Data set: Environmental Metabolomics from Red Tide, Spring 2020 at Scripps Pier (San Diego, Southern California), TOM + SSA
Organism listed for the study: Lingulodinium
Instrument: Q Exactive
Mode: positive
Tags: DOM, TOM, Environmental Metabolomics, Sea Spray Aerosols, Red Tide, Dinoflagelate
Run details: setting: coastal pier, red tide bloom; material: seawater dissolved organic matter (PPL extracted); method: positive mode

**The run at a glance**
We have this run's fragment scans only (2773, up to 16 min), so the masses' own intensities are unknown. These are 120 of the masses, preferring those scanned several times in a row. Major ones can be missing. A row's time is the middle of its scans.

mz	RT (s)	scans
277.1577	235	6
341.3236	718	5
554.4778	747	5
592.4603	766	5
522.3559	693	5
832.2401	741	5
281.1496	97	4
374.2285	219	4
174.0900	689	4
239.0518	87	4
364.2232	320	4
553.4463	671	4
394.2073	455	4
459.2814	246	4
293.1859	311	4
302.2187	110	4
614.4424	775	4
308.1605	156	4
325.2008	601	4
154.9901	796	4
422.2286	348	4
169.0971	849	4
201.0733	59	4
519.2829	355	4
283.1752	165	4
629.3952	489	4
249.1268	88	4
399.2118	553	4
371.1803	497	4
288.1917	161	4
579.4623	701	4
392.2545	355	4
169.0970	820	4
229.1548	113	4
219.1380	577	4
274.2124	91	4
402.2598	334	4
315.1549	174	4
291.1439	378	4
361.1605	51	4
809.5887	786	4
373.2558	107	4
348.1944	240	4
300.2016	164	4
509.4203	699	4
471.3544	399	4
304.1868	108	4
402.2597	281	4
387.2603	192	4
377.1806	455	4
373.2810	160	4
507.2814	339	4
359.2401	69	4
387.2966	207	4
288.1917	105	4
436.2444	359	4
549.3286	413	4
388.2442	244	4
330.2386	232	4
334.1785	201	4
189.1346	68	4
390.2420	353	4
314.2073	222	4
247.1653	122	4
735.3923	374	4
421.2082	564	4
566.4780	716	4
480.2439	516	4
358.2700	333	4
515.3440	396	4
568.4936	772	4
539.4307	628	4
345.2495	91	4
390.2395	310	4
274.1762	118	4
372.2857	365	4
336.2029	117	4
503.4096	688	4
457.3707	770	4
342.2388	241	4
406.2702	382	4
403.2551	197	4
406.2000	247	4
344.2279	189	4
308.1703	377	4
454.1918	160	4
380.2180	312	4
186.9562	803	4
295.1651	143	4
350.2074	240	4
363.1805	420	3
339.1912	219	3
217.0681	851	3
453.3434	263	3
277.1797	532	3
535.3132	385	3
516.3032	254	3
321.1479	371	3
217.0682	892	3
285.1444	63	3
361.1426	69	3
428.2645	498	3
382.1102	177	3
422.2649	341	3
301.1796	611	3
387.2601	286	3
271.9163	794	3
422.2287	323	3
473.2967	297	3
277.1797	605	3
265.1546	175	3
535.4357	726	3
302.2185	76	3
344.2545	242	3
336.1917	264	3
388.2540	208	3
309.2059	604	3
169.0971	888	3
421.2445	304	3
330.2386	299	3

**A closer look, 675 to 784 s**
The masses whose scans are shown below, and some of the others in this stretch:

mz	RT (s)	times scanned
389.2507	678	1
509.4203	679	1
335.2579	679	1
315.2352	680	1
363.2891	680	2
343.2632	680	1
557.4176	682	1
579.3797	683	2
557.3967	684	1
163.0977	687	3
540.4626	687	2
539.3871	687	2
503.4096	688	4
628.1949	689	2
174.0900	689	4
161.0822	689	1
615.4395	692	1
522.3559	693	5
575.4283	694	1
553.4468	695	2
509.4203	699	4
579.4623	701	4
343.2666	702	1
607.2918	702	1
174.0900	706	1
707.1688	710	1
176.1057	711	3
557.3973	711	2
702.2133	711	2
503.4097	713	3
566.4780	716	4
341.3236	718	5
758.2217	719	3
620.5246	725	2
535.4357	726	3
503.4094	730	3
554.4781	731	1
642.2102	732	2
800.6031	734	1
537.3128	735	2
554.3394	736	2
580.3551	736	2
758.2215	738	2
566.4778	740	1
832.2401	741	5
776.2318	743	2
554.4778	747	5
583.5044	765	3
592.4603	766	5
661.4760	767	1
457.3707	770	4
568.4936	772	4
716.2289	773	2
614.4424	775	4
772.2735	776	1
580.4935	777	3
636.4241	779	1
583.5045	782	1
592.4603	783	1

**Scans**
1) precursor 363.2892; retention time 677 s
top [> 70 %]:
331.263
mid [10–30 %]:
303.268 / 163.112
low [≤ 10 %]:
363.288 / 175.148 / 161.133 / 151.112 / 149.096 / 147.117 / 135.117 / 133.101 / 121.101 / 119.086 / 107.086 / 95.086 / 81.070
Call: Composition C23H39O3+; not identified further. Estimated probability 1.00.
Peaks: m/z 363.288 C23H39O3+ precursor; m/z 331.263 C22H35O2+ (loss of CH4O); m/z 303.268 C21H35O+ (loss of C2H4O2); m/z 175.148 C13H19+; m/z 163.112 C11H15O+; m/z 161.133 C12H17+; m/z 151.112 C10H15O+; m/z 149.096 C10H13O+; m/z 147.117 C11H15+; m/z 135.117 C10H15+; m/z 133.101 C10H13+; m/z 119.086 C9H11+

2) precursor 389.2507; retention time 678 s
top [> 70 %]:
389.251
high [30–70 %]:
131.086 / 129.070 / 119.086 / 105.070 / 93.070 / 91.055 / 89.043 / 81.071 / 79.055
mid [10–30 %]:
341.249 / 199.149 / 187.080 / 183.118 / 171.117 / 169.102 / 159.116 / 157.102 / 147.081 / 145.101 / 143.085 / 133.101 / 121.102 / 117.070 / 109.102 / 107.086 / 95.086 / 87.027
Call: Candidate ion formulas, none certain: C24H37O2S+ 0.11. By mass alone: 171.117 C13H15+, 169.102 C13H13+, 145.101 C11H13+, 143.085 C11H11+, 133.101 C10H13+, 131.086 C10H11+, 129.070 C10H9+, 121.102 C9H13+, 119.086 C9H11+, 117.070 C9H9+, 107.086 C8H11+, 105.070 C8H9+, 93.070 C7H9+, 91.055 C7H7+, 81.071 C6H9+, 79.055 C6H7+. Commonly read as 91.055 (benzyl or tropylium), though other structures fit.

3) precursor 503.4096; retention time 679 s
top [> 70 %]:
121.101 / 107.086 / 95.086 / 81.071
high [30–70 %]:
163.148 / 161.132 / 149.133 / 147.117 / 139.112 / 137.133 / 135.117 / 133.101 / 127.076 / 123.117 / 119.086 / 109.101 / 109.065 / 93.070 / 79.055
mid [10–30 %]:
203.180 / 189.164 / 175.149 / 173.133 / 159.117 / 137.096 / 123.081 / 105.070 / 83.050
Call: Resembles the [M+H-H2O]+ spectrum of Panaxatriol (CC1(C)CCCC(C)(C2CCC3(C)C2C(O)CC2C4(C)CCC(O)C(C)(C)C4C(O)CC23C)O1, m/z 459.3833); the precursor differs by +C2H4O. That gives C32H55O4+. Treat the relationship as a lead only.
Peaks: m/z 203.180 C15H23+; m/z 189.164 C14H21+; m/z 175.149 C13H19+; m/z 173.133 C13H17+; m/z 163.148 C12H19+; m/z 161.132 C12H17+; m/z 159.117 C12H15+; m/z 149.133 C11H17+; m/z 147.117 C11H15+; m/z 139.112 C9H15O+; m/z 137.096 C9H13O+; m/z 135.117 C10H15+; m/z 133.101 C10H13+; m/z 123.117 C9H15+; m/z 123.081 C8H11O+; m/z 121.101 C9H13+; m/z 119.086 C9H11+; m/z 109.101 C8H13+; m/z 109.065 C7H9O+; m/z 107.086 C8H11+; m/z 105.070 C8H9+; m/z 95.086 C7H11+; m/z 93.070 C7H9+; m/z 81.071 C6H9+; m/z 79.055 C6H7+

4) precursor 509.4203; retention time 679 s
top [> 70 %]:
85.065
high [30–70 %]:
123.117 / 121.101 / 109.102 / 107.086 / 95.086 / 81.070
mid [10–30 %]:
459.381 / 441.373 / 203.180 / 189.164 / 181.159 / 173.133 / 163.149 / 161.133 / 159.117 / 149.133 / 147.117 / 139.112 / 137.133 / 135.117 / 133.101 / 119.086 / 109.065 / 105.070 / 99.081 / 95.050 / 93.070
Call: Best ion formula, uncertain: C31H57O5+. Estimated probability 0.82.
Peaks: m/z 441.373 C30H49O2+; m/z 203.180 C15H23+; m/z 189.164 C14H21+; m/z 181.159 C12H21O+; m/z 173.133 C13H17+; m/z 163.149 C12H19+; m/z 161.133 C12H17+; m/z 159.117 C12H15+; m/z 149.133 C11H17+; m/z 147.117 C11H15+; m/z 139.112 C9H15O+; m/z 137.133 C10H17+; m/z 135.117 C10H15+; m/z 133.101 C10H13+; m/z 123.117 C9H15+; m/z 121.101 C9H13+; m/z 119.086 C9H11+; m/z 109.102 C8H13+; m/z 109.065 C7H9O+; m/z 107.086 C8H11+; m/z 105.070 C8H9+; m/z 99.081 C6H11O+; m/z 95.086 C7H11+; m/z 95.050 C6H7O+; m/z 93.070 C7H9+; m/z 85.065 C5H9O+; m/z 81.070 C6H9+

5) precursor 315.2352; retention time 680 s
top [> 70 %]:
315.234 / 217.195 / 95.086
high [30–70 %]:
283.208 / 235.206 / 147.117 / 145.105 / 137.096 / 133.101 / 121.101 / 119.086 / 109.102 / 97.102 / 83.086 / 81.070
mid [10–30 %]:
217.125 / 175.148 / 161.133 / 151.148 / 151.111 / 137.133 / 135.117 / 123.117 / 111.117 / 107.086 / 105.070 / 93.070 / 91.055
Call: Candidate ion formulas, none certain: C18H35O2S+ 0.87. Under C18H35O2S+: assigned product ions: 235.206 C16H27O+, 217.195 C16H25+, 217.125 C11H21O2S+, 161.133 C12H17+, 151.148 C11H19+, 151.111 C10H15O+, 147.117 C11H15+, 145.105 C8H17S+, 137.133 C10H17+, 137.096 C9H13O+, 135.117 C10H15+, 133.101 C10H13+, 123.117 C9H15+, 121.101 C9H13+, 119.086 C9H11+, 111.117 C8H15+, 109.102 C8H13+, 107.086 C8H11+, 105.070 C8H9+, 97.102 C7H13+, 95.086 C7H11+, 93.070 C7H9+, 91.055 C7H7+, 83.086 C6H11+, 81.070 C6H9+.

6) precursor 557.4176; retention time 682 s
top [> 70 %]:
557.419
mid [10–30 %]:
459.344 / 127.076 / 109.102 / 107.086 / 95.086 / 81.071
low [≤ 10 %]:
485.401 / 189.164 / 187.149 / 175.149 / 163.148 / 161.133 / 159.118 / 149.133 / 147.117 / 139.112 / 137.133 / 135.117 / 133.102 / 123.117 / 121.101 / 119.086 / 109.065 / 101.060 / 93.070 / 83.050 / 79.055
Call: By mass alone: 163.148 C12H19+, 161.133 C12H17+, 149.133 C11H17+, 147.117 C11H15+, 139.112 C9H15O+, 137.133 C10H17+, 135.117 C10H15+, 133.102 C10H13+, 127.076 C7H11O2+, 123.117 C9H15+, 121.101 C9H13+, 119.086 C9H11+, 109.102 C8H13+, 109.065 C7H9O+, 107.086 C8H11+, 101.060 C5H9O2+, 95.086 C7H11+, 93.070 C7H9+, 83.050 C5H7O+.

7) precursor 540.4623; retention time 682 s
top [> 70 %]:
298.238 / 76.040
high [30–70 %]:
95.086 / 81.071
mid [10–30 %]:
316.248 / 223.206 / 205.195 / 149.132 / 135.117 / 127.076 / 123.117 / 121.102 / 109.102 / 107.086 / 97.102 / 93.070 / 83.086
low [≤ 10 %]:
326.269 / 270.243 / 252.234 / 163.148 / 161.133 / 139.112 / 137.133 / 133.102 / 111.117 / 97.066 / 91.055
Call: Tentatively CC(C)CCCCCCCCCCCC(=O)OC(CCCCCCCCCC(C)C)CC(=O)NCC(=O)O or a related isomer (C32H61NO5, [M+H]+). Estimated probability 0.52. Class: Carboxylic acids and derivatives.
Peaks: m/z 326.269 C19H36NO3+; m/z 316.248 C17H34NO4+; m/z 298.238 C17H32NO3+; m/z 270.243 C16H32NO2+; m/z 223.206 C15H27O+; m/z 205.195 C15H25+; m/z 163.148 C12H19+; m/z 161.133 C12H17+; m/z 149.132 C11H17+; m/z 139.112 C9H15O+; m/z 137.133 C10H17+; m/z 135.117 C10H15+; m/z 133.102 C10H13+; m/z 127.076 C7H11O2+; m/z 123.117 C9H15+; m/z 121.102 C9H13+; m/z 111.117 C8H15+; m/z 109.102 C8H13+; m/z 107.086 C8H11+; m/z 97.102 C7H13+; m/z 97.066 C6H9O+; m/z 95.086 C7H11+; m/z 93.070 C7H9+; m/z 91.055 C7H7+; m/z 83.086 C6H11+; m/z 81.071 C6H9+; m/z 76.040 C2H6NO2+
Ranked candidates for C32H61NO5 [M+H]+: CC(C)CCCCCCCCCCCC(=O)OC(CCCCCCCCCC(C)C)CC(=O)NCC(=O)O (0.36); 2-(8-pentadecanoyloxypentadecanoylamino)acetic acid, CCCCCCCCCCCCCCC(=O)OC(CCCCCCC)CCCCCCC(=O)NCC(=O)O (0.06); CC(C)CCCCCCCCCCC(=O)OC(CCCCCCCCCCC(C)C)CC(=O)NCC(=O)O (0.04); none of these (0.54)

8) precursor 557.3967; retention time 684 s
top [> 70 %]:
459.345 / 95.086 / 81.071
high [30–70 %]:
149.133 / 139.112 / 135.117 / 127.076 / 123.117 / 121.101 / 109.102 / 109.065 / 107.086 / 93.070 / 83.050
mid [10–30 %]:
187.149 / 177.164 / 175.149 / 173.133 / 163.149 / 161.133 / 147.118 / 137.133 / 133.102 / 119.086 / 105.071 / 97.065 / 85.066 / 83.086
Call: By mass alone: 163.149 C12H19+, 161.133 C12H17+, 149.133 C11H17+, 147.118 C11H15+, 139.112 C9H15O+, 137.133 C10H17+, 135.117 C10H15+, 133.102 C10H13+, 127.076 C7H11O2+, 123.117 C9H15+, 121.101 C9H13+, 109.102 C8H13+, 109.065 C7H9O+, 107.086 C8H11+, 105.071 C8H9+, 97.065 C6H9O+, 95.086 C7H11+, 93.070 C7H9+.

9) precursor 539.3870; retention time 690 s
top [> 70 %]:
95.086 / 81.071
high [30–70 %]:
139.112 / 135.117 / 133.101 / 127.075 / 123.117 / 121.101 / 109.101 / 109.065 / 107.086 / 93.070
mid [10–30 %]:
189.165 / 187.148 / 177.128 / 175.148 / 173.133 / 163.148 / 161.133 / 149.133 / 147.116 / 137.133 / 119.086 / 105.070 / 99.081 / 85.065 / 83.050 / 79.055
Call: Candidate ion formulas, none certain: C38H51O2+ 0.62. Under C38H51O2+: assigned product ions: 189.165 C14H21+, 187.148 C14H19+, 177.128 C12H17O+, 175.148 C13H19+, 173.133 C13H17+, 163.148 C12H19+, 161.133 C12H17+, 149.133 C11H17+, 147.116 C11H15+, 139.112 C9H15O+, 137.133 C10H17+, 135.117 C10H15+, 133.101 C10H13+, 127.075 C7H11O2+, 123.117 C9H15+, 121.101 C9H13+, 119.086 C9H11+, 109.101 C8H13+, 109.065 C7H9O+, 107.086 C8H11+, 105.070 C8H9+, 99.081 C6H11O+, 95.086 C7H11+, 93.070 C7H9+, 85.065 C5H9O+, 83.050 C5H7O+, 81.071 C6H9+, 79.055 C6H7+.

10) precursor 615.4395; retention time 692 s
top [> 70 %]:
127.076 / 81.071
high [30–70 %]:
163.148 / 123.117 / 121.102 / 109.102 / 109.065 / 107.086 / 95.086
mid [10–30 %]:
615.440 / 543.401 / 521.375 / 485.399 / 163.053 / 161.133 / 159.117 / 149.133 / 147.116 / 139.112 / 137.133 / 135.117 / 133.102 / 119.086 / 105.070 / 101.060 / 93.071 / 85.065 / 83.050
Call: By mass alone: 163.148 C12H19+, 161.133 C12H17+, 159.117 C12H15+, 149.133 C11H17+, 139.112 C9H15O+, 137.133 C10H17+, 135.117 C10H15+, 133.102 C10H13+, 127.076 C7H11O2+, 123.117 C9H15+, 121.102 C9H13+, 119.086 C9H11+, 109.102 C8H13+, 109.065 C7H9O+, 107.086 C8H11+, 105.070 C8H9+, 101.060 C5H9O2+, 95.086 C7H11+.

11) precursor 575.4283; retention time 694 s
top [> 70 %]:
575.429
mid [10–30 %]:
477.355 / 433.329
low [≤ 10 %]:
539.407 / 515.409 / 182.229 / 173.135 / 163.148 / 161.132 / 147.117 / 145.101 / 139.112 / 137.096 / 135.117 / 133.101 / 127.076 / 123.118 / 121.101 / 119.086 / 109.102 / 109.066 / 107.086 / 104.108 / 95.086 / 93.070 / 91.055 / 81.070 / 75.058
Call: Candidate ion formulas, none certain: C33H60NaO6+ 0.11. By mass alone: 163.148 C12H19+, 147.117 C11H15+, 145.101 C11H13+, 139.112 C9H15O+, 135.117 C10H15+, 133.101 C10H13+, 127.076 C7H11O2+, 121.101 C9H13+, 119.086 C9H11+, 109.102 C8H13+, 107.086 C8H11+, 95.086 C7H11+, 93.070 C7H9+, 81.070 C6H9+.

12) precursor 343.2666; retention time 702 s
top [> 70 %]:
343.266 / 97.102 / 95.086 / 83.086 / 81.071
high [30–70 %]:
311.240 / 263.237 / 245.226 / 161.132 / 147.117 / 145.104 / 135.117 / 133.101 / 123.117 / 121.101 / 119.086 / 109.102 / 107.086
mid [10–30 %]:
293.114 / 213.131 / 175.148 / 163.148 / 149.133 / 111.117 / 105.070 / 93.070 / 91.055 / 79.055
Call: Best ion formula, uncertain: C20H39O2S+. Estimated probability 0.56.
Peaks: m/z 343.266 C20H39O2S+ precursor; m/z 311.240 C19H35OS+ (loss of CH4O); m/z 263.237 C18H31O+; m/z 245.226 C18H29+; m/z 213.131 C12H21OS+; m/z 175.148 C13H19+; m/z 163.148 C12H19+; m/z 161.132 C12H17+; m/z 149.133 C11H17+; m/z 147.117 C11H15+; m/z 145.104 C8H17S+; m/z 135.117 C10H15+; m/z 133.101 C10H13+; m/z 123.117 C9H15+; m/z 121.101 C9H13+; m/z 119.086 C9H11+; m/z 111.117 C8H15+; m/z 109.102 C8H13+; m/z 107.086 C8H11+; m/z 105.070 C8H9+; m/z 97.102 C7H13+; m/z 95.086 C7H11+; m/z 93.070 C7H9+; m/z 91.055 C7H7+; m/z 83.086 C6H11+; m/z 81.071 C6H9+; m/z 79.055 C6H7+

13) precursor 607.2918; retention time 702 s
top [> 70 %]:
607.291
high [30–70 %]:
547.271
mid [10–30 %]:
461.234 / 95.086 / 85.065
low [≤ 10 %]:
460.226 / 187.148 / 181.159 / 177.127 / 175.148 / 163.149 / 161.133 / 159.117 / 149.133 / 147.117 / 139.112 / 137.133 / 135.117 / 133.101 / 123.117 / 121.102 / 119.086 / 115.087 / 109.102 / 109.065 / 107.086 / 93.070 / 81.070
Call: Best ion formula, uncertain: C36H39N4O5+. Estimated probability 0.58.
Peaks: m/z 607.291 C36H39N4O5+ precursor; m/z 547.271 C34H35N4O3+ (loss of C2H4O2); m/z 461.234 C30H29N4O+; m/z 187.148 C14H19+; m/z 181.159 C12H21O+; m/z 177.127 C12H17O+; m/z 175.148 C13H19+; m/z 163.149 C12H19+; m/z 161.133 C12H17+; m/z 159.117 C12H15+; m/z 149.133 C11H17+; m/z 147.117 C11H15+; m/z 139.112 C9H15O+; m/z 137.133 C10H17+; m/z 135.117 C10H15+; m/z 133.101 C10H13+; m/z 123.117 C9H15+; m/z 121.102 C9H13+; m/z 119.086 C9H11+; m/z 115.087 C5H11N2O+; m/z 109.102 C8H13+; m/z 109.065 C7H9O+; m/z 107.086 C8H11+; m/z 95.086 C7H11+; m/z 93.070 C7H9+; m/z 85.065 C5H9O+; m/z 81.070 C6H9+

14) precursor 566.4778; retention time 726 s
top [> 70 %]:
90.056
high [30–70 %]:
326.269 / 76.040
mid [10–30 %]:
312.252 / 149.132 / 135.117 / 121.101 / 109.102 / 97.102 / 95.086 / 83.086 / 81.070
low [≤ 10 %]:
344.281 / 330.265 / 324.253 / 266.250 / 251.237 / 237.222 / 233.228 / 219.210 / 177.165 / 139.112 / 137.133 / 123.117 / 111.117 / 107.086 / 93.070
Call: Tentatively CC(C)CCCCCCCC=CCCC(=O)OC(CCCCCCCCCCCC(C)C)CC(=O)NCC(=O)O or a related isomer (C34H63NO5, [M+H]+). Estimated probability 0.50. Class: Carboxylic acids and derivatives.
Peaks: m/z 344.281 C19H38NO4+; m/z 330.265 C18H36NO4+; m/z 326.269 C19H36NO3+; m/z 324.253 C19H34NO3+; m/z 237.222 C16H29O+; m/z 149.132 C11H17+; m/z 137.133 C10H17+; m/z 135.117 C10H15+; m/z 123.117 C9H15+; m/z 121.101 C9H13+; m/z 111.117 C8H15+; m/z 109.102 C8H13+; m/z 107.086 C8H11+; m/z 97.102 C7H13+; m/z 95.086 C7H11+; m/z 93.070 C7H9+; m/z 90.056 C3H8NO2+; m/z 83.086 C6H11+; m/z 81.070 C6H9+; m/z 76.040 C2H6NO2+
Ranked candidates for C34H63NO5 [M+H]+: CC(C)CCCCCCCC=CCCC(=O)OC(CCCCCCCCCCCC(C)C)CC(=O)NCC(=O)O (0.10); CCCCCC=CCCCCCCCC(=O)OC(CCCCCCCC)CCCCCCCC(=O)NCC(=O)O (0.08); 2-[8-[(Z)-hexadec-9-enoyl]oxyhexadecanoylamino]acetic acid, CCCCCCC=CCCCCCCCC(=O)OC(CCCCCCCC)CCCCCCC(=O)NCC(=O)O (0.04); none of these (0.78)

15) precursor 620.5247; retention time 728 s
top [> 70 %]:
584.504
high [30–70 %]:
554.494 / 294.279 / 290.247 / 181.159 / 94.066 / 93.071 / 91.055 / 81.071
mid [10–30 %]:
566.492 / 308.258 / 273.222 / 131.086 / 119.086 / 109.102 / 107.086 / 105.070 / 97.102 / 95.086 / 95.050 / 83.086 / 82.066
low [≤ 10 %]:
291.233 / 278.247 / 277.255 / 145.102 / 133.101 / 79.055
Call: A weak lead: Cer 38:4;O4, C38H69NO5, [M+H]+. Estimated probability 0.53.
Peaks: m/z 584.504 C38H66NO3+ (loss of 2 H2O); m/z 566.492 C38H64NO2+ (loss of 3 H2O); m/z 554.494 C37H64NO2+; m/z 308.258 C19H34NO2+; m/z 294.279 C19H36NO+; m/z 291.233 C19H31O2+; m/z 278.247 C18H32NO+; m/z 273.222 C19H29O+; m/z 181.159 C12H21O+; m/z 145.102 C11H13+; m/z 133.101 C10H13+; m/z 131.086 C10H11+; m/z 119.086 C9H11+; m/z 109.102 C8H13+; m/z 107.086 C8H11+; m/z 105.070 C8H9+; m/z 97.102 C7H13+; m/z 95.086 C7H11+; m/z 95.050 C6H7O+; m/z 94.066 C6H8N+; m/z 93.071 C7H9+; m/z 91.055 C7H7+; m/z 83.086 C6H11+; m/z 82.066 C5H8N+; m/z 81.071 C6H9+; m/z 79.055 C6H7+

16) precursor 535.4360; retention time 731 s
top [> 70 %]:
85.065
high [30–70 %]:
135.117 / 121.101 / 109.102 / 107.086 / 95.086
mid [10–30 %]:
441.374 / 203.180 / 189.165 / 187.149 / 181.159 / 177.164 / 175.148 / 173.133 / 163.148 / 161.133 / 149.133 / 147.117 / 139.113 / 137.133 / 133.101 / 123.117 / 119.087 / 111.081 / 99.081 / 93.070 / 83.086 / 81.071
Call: Best ion formula, uncertain: C33H59O5+. Estimated probability 0.61.
Peaks: m/z 441.374 C30H49O2+; m/z 203.180 C15H23+; m/z 187.149 C14H19+; m/z 181.159 C12H21O+; m/z 177.164 C13H21+; m/z 175.148 C13H19+; m/z 173.133 C13H17+; m/z 163.148 C12H19+; m/z 161.133 C12H17+; m/z 149.133 C11H17+; m/z 147.117 C11H15+; m/z 139.113 C9H15O+; m/z 137.133 C10H17+; m/z 135.117 C10H15+; m/z 133.101 C10H13+; m/z 123.117 C9H15+; m/z 121.101 C9H13+; m/z 119.087 C9H11+; m/z 111.081 C7H11O+; m/z 109.102 C8H13+; m/z 107.086 C8H11+; m/z 99.081 C6H11O+; m/z 95.086 C7H11+; m/z 93.070 C7H9+; m/z 85.065 C5H9O+; m/z 83.086 C6H11+; m/z 81.071 C6H9+

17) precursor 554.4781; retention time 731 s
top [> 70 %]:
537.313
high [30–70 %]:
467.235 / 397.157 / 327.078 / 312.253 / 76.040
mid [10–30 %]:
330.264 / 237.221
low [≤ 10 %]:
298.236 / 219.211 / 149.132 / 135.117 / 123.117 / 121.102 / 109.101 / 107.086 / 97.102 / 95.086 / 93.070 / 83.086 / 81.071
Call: Composition C33H64NO5+; not identified further. This scan alone may not settle the call. Much of the strong signal is not assigned to this ion.

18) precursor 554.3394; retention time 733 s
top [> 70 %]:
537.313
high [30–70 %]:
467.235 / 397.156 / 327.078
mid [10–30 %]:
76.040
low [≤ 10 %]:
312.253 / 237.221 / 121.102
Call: Best ion formula, uncertain: C33H49NO4P+. Estimated probability 0.73.
Peaks: m/z 537.313 C33H46O4P+ (loss of NH3); m/z 467.235 C28H36O4P+ (loss of C5H13N); m/z 397.156 C23H26O4P+; m/z 327.078 C18H16O4P+; m/z 237.221 C16H29O+
Ranked candidates for C33H45O4P [M+NH4]+: tris[4-(2-methylbutan-2-yl)phenyl] phosphate, CCC(C)(C)c1ccc(OP(=O)(Oc2ccc(C(C)(C)CC)cc2)Oc2ccc(C(C)(C)CC)cc2)cc1 (0.46); tris(4-pentylphenyl) phosphate, CCCCCc1ccc(OP(=O)(Oc2ccc(CCCCC)cc2)Oc2ccc(CCCCC)cc2)cc1 (0.05); none of these (0.49)

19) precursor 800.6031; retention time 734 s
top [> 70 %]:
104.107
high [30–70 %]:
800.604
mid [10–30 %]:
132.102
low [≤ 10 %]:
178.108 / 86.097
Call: Best ion formula, uncertain: C48H82NO8+.
Peaks: m/z 800.604 C48H82NO8+ precursor; m/z 132.102 C6H14NO2+; m/z 104.107 C5H14NO+; m/z 86.097 C5H12N+

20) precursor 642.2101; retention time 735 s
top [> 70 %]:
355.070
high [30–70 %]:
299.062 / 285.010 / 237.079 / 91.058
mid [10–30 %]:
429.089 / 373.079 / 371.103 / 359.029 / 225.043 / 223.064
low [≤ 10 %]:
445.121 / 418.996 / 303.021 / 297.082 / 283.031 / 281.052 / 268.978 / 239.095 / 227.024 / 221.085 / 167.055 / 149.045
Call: Reads as siloxane background ion. Estimated probability 0.95.

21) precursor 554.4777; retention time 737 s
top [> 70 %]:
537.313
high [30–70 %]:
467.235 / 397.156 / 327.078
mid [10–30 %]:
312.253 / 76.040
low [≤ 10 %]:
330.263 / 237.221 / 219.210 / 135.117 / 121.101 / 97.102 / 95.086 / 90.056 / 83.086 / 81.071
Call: Composition C33H64NO5+; not identified further. This scan alone may not settle the call. Much of the strong signal is not assigned to this ion.

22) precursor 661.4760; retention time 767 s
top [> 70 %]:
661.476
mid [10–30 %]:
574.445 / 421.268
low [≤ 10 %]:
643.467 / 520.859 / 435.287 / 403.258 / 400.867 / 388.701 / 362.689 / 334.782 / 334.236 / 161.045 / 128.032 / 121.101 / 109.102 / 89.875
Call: Tentatively CC(C)CCCCCCCC=CCCC(=O)OC(CCCCCCCCCCC(C)C)CC(=O)NCC(=O)NC(CO)C(=O)O or a related isomer (C36H66N2O7, [M+Na]+). Estimated probability 0.51. Class: Carboxylic acids and derivatives.
Peaks: m/z 661.476 C36H66N2NaO7+ precursor; m/z 643.467 C36H64N2NaO6+ (loss of H2O); m/z 574.445 C33H61NNaO5+ (loss of C3H5NO2); m/z 435.287 C24H39N2O5+; m/z 421.268 C21H38N2NaO5+; m/z 403.258 C21H36N2NaO4+; m/z 334.236 C18H33NNaO3+; m/z 161.045 C6H9O5+; m/z 128.032 C3H7NNaO3+; m/z 121.101 C9H13+; m/z 109.102 C8H13+

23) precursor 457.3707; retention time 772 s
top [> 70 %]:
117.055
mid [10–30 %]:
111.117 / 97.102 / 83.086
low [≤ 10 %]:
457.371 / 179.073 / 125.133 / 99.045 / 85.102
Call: Candidate ion formulas, none certain: C27H53O3S+ 0.88. Top candidate: [M+H]+ of C27H52O3S. Under C27H53O3S+: assigned ions: 179.073 C7H15O3S+, 117.055 C5H9O3+, 111.117 C8H15+, 97.102 C7H13+, 85.102 C6H13+, 83.086 C6H11+.

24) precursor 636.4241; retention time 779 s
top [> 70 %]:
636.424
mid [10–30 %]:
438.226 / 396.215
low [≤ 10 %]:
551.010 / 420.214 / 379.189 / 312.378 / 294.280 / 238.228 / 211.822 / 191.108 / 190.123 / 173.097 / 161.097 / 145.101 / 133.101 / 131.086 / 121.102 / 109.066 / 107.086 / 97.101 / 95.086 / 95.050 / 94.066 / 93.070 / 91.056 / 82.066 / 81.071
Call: Candidate ion formulas, none certain: C32H63NO9P+ 0.44. By mass alone: 145.101 C11H13+, 133.101 C10H13+, 131.086 C10H11+, 107.086 C8H11+, 97.101 C7H13+, 95.086 C7H11+, 95.050 C6H7O+, 94.066 C6H8N+, 93.070 C7H9+, 82.066 C5H8N+.

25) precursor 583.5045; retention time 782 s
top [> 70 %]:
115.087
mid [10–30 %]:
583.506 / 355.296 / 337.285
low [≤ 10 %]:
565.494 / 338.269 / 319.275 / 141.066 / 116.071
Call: Ion C34H67N2O5+, likely [M+H]+ of C34H66N2O5; structure open. Estimated probability 0.99. Class: Carboxylic acids and derivatives.
Peaks: m/z 583.506 C34H67N2O5+ precursor; m/z 355.296 C20H39N2O3+; m/z 338.269 C20H36NO3+; m/z 337.285 C20H37N2O2+; m/z 319.275 C20H35N2O+; m/z 116.071 C5H10NO2+; m/z 115.087 C5H11N2O+
Ranked candidates for C34H66N2O5 [M+H]+: CCCCCCCCCCCCCC(=O)OC(CCCCCCCCCCCC)CC(=O)NC(CCCN)C(=O)O (in silico) (0.08); 5-amino-2-(8-tridecanoyloxyhexadecanoylamino)pentanoic acid, CCCCCCCCCCCCC(=O)OC(CCCCCCCC)CCCCCCC(=O)NC(CCCN)C(=O)O (0.04); 5-amino-2-(9-dodecanoyloxyheptadecanoylamino)pentanoic acid, CCCCCCCCCCCC(=O)OC(CCCCCCCC)CCCCCCCC(=O)NC(CCCN)C(=O)O (0.04); none of these (0.84)

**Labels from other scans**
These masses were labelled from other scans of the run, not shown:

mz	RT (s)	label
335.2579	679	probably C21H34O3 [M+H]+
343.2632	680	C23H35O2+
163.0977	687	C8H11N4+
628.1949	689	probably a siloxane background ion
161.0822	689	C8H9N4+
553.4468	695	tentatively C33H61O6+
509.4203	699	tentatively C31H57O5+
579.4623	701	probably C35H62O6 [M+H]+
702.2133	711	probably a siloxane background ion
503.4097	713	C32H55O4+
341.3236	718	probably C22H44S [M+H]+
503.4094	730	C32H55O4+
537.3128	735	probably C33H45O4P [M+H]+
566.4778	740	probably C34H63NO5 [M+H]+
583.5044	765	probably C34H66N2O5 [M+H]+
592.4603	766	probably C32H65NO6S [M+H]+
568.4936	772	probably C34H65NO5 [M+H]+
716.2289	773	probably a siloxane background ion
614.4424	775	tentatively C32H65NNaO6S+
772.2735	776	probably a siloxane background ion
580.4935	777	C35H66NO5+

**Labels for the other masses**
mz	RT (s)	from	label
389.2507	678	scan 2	not assigned
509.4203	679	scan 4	tentatively C31H57O5+
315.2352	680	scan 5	not assigned
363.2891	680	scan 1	C23H39O3+
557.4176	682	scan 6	not assigned
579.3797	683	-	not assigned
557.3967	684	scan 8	not assigned
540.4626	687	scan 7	tentatively CC(C)CCCCCCCCCCCC(=O)OC(CCCCCCCCCC(C)C)CC(=O)NCC(=O)O or an isomer, C32H61NO5 [M+H]+
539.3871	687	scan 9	not assigned
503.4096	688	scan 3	C32H55O4+
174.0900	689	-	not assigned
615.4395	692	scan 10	not assigned
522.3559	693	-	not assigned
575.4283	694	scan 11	not assigned
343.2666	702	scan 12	tentatively C20H39O2S+
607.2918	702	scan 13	tentatively C36H39N4O5+
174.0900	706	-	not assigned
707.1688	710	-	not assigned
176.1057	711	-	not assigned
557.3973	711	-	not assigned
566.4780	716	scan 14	tentatively CC(C)CCCCCCCC=CCCC(=O)OC(CCCCCCCCCCCC(C)C)CC(=O)NCC(=O)O or an isomer, C34H63NO5 [M+H]+
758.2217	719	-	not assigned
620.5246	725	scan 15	tentatively Cer 38:4;O4, C38H69NO5 [M+H]+
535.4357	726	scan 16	tentatively C33H59O5+
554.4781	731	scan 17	probably C33H64NO5+ (the spectrum may be mixed)
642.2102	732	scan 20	probably a siloxane background ion
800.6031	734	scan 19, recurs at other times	tentatively C48H82NO8+ (perhaps background, or a peak's tail)
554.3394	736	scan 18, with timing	probably [M+NH4]+ of the molecule that gives 537.3128 (C33H45O4P)
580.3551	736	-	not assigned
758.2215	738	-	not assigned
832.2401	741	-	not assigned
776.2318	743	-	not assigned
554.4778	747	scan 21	probably C33H64NO5+ (the spectrum may be mixed)
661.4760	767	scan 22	tentatively CC(C)CCCCCCCC=CCCC(=O)OC(CCCCCCCCCCC(C)C)CC(=O)NCC(=O)NC(CO)C(=O)O or an isomer, C36H66N2O7 [M+Na]+
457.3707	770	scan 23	not assigned
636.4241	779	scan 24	not assigned
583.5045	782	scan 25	probably C34H66N2O5 [M+H]+
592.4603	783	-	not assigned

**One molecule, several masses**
- At 735 s, 2 masses probably come from one molecule, C33H45O4P: 537.3128 [M+H]+ and 554.3394 [M+NH4]+.